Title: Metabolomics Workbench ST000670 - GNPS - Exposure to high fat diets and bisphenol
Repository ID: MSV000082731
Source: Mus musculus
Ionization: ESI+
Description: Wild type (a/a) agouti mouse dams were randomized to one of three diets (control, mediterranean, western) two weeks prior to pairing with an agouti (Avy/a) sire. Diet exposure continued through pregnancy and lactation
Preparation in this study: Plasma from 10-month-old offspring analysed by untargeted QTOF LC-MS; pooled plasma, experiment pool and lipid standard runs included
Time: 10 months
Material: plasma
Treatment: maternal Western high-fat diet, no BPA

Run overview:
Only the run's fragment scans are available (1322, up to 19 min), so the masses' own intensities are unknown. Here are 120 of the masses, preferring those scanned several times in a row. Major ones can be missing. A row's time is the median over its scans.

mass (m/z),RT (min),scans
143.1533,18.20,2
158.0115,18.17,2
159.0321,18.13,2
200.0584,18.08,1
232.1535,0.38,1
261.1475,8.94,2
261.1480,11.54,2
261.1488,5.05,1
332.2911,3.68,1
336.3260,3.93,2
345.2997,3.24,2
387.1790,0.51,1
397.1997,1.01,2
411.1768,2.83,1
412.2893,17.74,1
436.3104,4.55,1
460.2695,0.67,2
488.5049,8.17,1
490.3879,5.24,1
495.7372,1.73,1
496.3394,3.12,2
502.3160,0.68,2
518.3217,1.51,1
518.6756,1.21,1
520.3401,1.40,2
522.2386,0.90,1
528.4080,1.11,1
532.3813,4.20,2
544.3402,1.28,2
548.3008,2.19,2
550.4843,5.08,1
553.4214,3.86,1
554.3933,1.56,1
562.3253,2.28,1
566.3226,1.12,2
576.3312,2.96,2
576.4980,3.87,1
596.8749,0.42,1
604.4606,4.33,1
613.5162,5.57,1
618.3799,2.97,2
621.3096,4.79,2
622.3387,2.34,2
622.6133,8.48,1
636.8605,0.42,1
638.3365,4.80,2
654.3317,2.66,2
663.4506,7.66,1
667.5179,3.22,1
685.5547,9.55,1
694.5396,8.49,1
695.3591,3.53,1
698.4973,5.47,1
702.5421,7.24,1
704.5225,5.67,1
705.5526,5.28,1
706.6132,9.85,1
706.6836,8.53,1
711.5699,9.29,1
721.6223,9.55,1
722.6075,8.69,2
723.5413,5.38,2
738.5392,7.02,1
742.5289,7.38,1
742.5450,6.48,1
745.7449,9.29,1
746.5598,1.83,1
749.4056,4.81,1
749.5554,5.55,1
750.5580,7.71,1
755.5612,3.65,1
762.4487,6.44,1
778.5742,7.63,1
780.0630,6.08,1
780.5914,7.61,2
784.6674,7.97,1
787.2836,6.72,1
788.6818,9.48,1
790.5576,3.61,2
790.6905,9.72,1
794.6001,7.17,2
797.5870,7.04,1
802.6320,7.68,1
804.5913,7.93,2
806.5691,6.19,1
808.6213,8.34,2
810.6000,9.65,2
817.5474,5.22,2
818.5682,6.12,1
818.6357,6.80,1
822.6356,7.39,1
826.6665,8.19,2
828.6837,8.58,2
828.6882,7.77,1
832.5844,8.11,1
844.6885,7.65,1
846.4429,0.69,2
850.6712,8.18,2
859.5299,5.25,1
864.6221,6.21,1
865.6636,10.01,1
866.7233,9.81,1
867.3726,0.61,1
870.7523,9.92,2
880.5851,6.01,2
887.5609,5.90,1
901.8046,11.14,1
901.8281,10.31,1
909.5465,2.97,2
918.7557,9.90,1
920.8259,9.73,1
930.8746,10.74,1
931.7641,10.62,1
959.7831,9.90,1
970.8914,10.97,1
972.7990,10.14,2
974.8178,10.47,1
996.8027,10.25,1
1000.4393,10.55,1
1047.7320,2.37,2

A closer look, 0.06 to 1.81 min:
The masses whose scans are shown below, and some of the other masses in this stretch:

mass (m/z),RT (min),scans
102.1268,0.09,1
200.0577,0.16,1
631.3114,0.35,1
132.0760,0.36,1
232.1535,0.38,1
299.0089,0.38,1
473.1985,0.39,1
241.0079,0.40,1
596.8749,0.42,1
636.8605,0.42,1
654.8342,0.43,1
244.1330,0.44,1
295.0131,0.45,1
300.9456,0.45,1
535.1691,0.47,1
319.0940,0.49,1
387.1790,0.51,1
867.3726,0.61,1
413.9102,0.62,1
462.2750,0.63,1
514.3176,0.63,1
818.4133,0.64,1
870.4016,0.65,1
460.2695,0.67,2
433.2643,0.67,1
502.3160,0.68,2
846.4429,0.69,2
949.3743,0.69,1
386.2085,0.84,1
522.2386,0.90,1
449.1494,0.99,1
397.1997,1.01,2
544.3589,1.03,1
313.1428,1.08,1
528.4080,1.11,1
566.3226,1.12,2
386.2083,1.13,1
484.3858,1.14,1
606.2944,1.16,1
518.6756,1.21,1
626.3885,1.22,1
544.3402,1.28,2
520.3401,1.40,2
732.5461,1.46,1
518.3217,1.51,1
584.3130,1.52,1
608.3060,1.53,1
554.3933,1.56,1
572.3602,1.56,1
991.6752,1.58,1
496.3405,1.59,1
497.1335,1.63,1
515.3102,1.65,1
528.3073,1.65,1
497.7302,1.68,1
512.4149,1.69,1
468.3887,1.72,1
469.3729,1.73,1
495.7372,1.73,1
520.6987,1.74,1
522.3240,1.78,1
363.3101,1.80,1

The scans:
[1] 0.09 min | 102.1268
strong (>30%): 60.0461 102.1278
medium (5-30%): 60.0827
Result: Tentative composition C6H16N+.

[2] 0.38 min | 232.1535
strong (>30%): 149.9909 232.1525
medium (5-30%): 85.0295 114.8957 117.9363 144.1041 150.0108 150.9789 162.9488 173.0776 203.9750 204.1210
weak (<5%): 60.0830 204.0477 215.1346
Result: Tentative composition C11H22NO4+. The call may need more than this one scan.

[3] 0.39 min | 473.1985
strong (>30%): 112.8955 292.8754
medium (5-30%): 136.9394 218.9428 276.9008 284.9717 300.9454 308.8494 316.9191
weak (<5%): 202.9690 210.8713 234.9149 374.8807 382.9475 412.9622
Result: Tentative composition C26H33O6S+. Possibly formed in the source.

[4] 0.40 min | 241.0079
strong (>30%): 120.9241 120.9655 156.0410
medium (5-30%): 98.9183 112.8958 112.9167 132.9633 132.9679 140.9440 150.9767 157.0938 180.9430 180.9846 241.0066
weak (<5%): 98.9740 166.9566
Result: Reads as inorganic or metal-containing ion.

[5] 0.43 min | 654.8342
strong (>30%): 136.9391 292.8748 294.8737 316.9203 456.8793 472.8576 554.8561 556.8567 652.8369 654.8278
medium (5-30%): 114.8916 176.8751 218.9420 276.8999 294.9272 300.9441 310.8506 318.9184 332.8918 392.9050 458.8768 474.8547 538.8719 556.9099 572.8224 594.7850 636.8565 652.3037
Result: Reads as inorganic or metal-containing ion.

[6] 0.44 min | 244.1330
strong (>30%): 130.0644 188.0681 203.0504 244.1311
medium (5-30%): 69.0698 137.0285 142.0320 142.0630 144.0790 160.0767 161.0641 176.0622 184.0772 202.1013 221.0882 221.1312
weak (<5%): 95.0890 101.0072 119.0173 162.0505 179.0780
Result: Composition C15H18NO2+; not identified further. This scan alone may not settle the call. Some main peaks are unassigned, so the spectrum may be mixed.

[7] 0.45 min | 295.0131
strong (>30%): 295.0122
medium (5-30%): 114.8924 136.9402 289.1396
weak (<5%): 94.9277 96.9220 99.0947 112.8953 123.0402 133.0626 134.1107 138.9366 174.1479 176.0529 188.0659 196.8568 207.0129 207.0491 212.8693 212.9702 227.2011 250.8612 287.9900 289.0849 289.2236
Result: Reads as inorganic or metal-containing ion. This scan alone may not settle the call.

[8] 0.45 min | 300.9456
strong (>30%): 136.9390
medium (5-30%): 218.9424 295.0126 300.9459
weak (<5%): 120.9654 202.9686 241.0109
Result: Reads as inorganic or metal-containing ion.

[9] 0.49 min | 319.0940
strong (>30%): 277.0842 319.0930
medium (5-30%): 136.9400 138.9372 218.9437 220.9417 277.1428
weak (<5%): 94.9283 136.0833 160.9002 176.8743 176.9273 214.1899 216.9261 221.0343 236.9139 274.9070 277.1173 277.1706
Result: Tentative composition C18H16NaO4+.
Annotated peaks:
  m/z 319.0930 precursor
  m/z 277.0842 C16H14NaO3+

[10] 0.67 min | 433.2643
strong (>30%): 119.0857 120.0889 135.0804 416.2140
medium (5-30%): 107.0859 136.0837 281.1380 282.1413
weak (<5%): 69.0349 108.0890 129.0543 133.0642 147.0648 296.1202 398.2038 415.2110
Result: Fragments with one fitting formula: 119.0857 C9H11+, 107.0859 C8H11+. No confident formula. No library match.

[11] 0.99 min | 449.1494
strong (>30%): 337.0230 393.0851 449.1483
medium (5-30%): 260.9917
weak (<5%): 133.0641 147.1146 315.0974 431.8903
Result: Losses from the precursor: C4H8 to 393.0851. Formula candidates: C20H25N4O6S+ 0.21. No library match.

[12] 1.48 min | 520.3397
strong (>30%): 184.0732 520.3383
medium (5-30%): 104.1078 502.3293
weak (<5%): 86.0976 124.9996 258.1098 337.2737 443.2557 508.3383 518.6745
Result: Level 3: LPC 18:2 | C26H50NO7P | [M+H]+.
Annotated peaks:
  m/z 520.3383 precursor
  m/z 502.3293 C26H49NO6P+
  m/z 337.2737 C21H37O3+
  m/z 184.0732 C5H15NO4P+
  m/z 124.9996 C2H6O4P+
  m/z 104.1078 C5H14NO+

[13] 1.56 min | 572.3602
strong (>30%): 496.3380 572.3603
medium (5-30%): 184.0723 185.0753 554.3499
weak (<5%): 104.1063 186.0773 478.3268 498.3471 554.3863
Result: Tentative composition C30H53NO7P+. What was isolated is the M+2 isotope of that ion.

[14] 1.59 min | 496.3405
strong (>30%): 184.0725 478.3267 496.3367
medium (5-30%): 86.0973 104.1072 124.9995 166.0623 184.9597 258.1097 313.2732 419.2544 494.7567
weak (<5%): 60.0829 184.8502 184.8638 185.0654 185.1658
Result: lysophosphatidylcholine; LPC 16:0; C24H50NO7P; [M+H]+.
Annotated peaks:
  m/z 496.3367 precursor
  m/z 478.3267 C24H49NO6P+
  m/z 419.2544 C21H40O6P+
  m/z 313.2732 C19H37O3+
  m/z 258.1097 C8H21NO6P+
  m/z 184.0725 C5H15NO4P+
  m/z 166.0623 C5H13NO3P+
  m/z 124.9995 C2H6O4P+
  m/z 104.1072 C5H14NO+
  m/z 86.0973 C5H12N+

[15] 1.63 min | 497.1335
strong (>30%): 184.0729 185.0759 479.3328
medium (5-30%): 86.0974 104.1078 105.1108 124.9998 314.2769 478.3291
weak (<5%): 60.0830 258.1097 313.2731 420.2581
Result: Fragments with one fitting formula: 104.1078 C5H14NO+, 86.0974 C5H12N+. Commonly read as 104.1078 (choline), though other structures fit. No confident formula. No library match.

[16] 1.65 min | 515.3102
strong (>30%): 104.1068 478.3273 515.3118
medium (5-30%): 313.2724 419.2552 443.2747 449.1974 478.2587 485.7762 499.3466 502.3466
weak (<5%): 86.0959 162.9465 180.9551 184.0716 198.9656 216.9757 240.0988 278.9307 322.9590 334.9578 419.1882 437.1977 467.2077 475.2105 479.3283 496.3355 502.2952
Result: Fragments with one fitting formula: 104.1068 C5H14NO+, 86.0959 C5H12N+. Commonly read as 104.1068 (choline), though other structures fit. No confident formula. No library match.

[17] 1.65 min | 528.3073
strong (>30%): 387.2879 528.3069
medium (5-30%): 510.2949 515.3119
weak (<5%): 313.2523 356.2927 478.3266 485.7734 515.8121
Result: LPE 22:5, C27H46NO7P, [M+H]+; lysophosphatidylethanolamine by its class-specific fragments.
Annotated peaks:
  m/z 528.3069 precursor
  m/z 510.2949 C27H45NO6P+
  m/z 387.2879 C25H39O3+

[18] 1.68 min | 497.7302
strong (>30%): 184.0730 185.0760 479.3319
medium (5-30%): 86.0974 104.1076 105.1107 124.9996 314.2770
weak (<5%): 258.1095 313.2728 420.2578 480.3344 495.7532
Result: Fragments with one fitting formula: 104.1076 C5H14NO+, 86.0974 C5H12N+. Commonly read as 104.1076 (choline), though other structures fit. No confident formula. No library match.

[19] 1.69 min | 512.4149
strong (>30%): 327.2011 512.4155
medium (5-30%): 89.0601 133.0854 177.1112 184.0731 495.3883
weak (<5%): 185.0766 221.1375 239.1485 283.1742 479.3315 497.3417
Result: Likely formula C26H54O8 ([M+NH4]+, ion C26H58NO8+). Likely class: Organooxygen compounds.
Candidates for C26H54O8 [M+NH4]+, with the chance of each:
  Dodecylheptaglycol, CCCCCCCCCCCCOCCOCCOCCOCCOCCOCCOCCO, p=0.18
  CCCCCCCCCCC(C)OCCOCCOCCOCCOCCOCCOCCO (in silico), p=0.07
  CCCCCCCC(CCCC)OCCOCCOCCOCCOCCOCCOCCO, p=0.06
  not listed, p=0.69
Annotated peaks:
  m/z 512.4155 precursor
  m/z 495.3883 C26H55O8+
  m/z 327.2011 C14H31O8+
  m/z 177.1112 C8H17O4+
  m/z 133.0854 C6H13O3+
  m/z 89.0601 C4H9O2+

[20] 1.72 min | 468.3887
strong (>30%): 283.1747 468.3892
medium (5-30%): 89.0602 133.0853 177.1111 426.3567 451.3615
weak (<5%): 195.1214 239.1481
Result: Likely formula C24H50O7 ([M+NH4]+, ion C24H54NO7+).
Candidates for C24H50O7 [M+NH4]+, with the chance of each:
  Hexaethylene glycol monododecyl ether, CCCCCCCCCCCCOCCOCCOCCOCCOCCOCCO, p=0.45
  CCCCCCCCCCC(C)OCCOCCOCCOCCOCCOCCO (in silico), p=0.04
  CCCCCCCC(CCCC)OCCOCCOCCOCCOCCOCCO, p=0.03
  not listed, p=0.48
Annotated peaks:
  m/z 468.3892 precursor
  m/z 451.3615 C24H51O7+
  m/z 283.1747 C12H27O7+

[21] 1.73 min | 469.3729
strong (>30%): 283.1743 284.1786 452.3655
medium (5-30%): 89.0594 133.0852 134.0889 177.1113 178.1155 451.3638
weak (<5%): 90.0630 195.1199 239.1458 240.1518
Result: Losses from the precursor: H2O to 451.3638. Fragments with one fitting formula: 89.0594 C4H9O2+. No confident formula. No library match.

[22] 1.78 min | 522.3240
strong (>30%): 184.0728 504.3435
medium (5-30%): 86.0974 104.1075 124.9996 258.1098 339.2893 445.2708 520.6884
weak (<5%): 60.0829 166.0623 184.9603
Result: Fragments with one fitting formula: 104.1075 C5H14NO+, 86.0974 C5H12N+. Commonly read as 104.1075 (choline), though other structures fit. No confident formula. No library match.

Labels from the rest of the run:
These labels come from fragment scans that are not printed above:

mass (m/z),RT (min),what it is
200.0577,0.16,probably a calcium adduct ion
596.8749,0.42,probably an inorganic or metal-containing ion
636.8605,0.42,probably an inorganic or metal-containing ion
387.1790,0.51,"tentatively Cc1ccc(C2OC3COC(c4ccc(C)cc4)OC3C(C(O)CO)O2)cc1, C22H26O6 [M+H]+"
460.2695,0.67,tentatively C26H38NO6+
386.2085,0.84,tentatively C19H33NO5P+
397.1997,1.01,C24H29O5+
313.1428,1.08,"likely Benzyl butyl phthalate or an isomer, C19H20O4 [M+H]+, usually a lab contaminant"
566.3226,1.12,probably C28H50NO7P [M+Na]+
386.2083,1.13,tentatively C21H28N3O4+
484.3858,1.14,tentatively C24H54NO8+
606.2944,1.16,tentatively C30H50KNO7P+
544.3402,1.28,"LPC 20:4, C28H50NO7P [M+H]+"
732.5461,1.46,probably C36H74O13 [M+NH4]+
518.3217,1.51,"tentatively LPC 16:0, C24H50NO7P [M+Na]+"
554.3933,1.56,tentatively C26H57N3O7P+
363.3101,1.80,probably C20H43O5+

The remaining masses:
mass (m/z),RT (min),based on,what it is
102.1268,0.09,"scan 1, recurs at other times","tentatively C6H16N+ (perhaps background, or a peak's tail)"
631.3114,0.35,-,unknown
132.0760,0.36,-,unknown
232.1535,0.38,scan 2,tentatively C11H22NO4+
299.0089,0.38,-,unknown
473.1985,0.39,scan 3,tentatively C26H33O6S+
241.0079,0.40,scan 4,probably an inorganic or metal-containing ion
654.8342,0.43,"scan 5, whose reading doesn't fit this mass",unknown
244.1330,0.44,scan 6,probably C15H18NO2+ (the spectrum may be mixed)
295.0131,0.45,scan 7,probably an inorganic or metal-containing ion
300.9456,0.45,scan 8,probably an inorganic or metal-containing ion
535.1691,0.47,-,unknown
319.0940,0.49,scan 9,tentatively C18H16NaO4+
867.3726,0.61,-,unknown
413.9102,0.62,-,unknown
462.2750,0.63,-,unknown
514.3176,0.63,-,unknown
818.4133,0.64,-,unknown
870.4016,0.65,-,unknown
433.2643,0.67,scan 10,unknown
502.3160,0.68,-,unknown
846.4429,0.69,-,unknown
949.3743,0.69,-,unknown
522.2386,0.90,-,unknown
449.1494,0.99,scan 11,unknown
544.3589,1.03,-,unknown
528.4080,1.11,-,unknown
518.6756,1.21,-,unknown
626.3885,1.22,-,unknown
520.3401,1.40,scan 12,"LPC 18:2, C26H50NO7P [M+H]+"
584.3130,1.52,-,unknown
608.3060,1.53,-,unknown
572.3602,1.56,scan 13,perhaps an isotope peak of C30H53NO7P+
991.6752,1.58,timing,probably [2M+H]+ of the molecule that gives 496.3405 (LPC 16:0)
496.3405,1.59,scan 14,"LPC 16:0, C24H50NO7P [M+H]+"
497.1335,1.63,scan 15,unknown
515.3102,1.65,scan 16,unknown
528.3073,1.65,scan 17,"LPE 22:5, C27H46NO7P [M+H]+"
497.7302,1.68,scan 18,unknown
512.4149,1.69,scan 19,"probably C26H54O8 [M+NH4]+, in a PEG-type series, so probably a contaminant"
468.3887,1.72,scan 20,"probably C24H50O7 [M+NH4]+, in a PEG-type series, so probably a contaminant"
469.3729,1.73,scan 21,unknown
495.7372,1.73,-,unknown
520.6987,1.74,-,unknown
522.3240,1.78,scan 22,unknown

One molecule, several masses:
- At 1.59 min, 2 masses probably come from one molecule, LPC 16:0 (C24H50NO7P): 496.3405 [M+H]+ and 991.6752 [2M+H]+.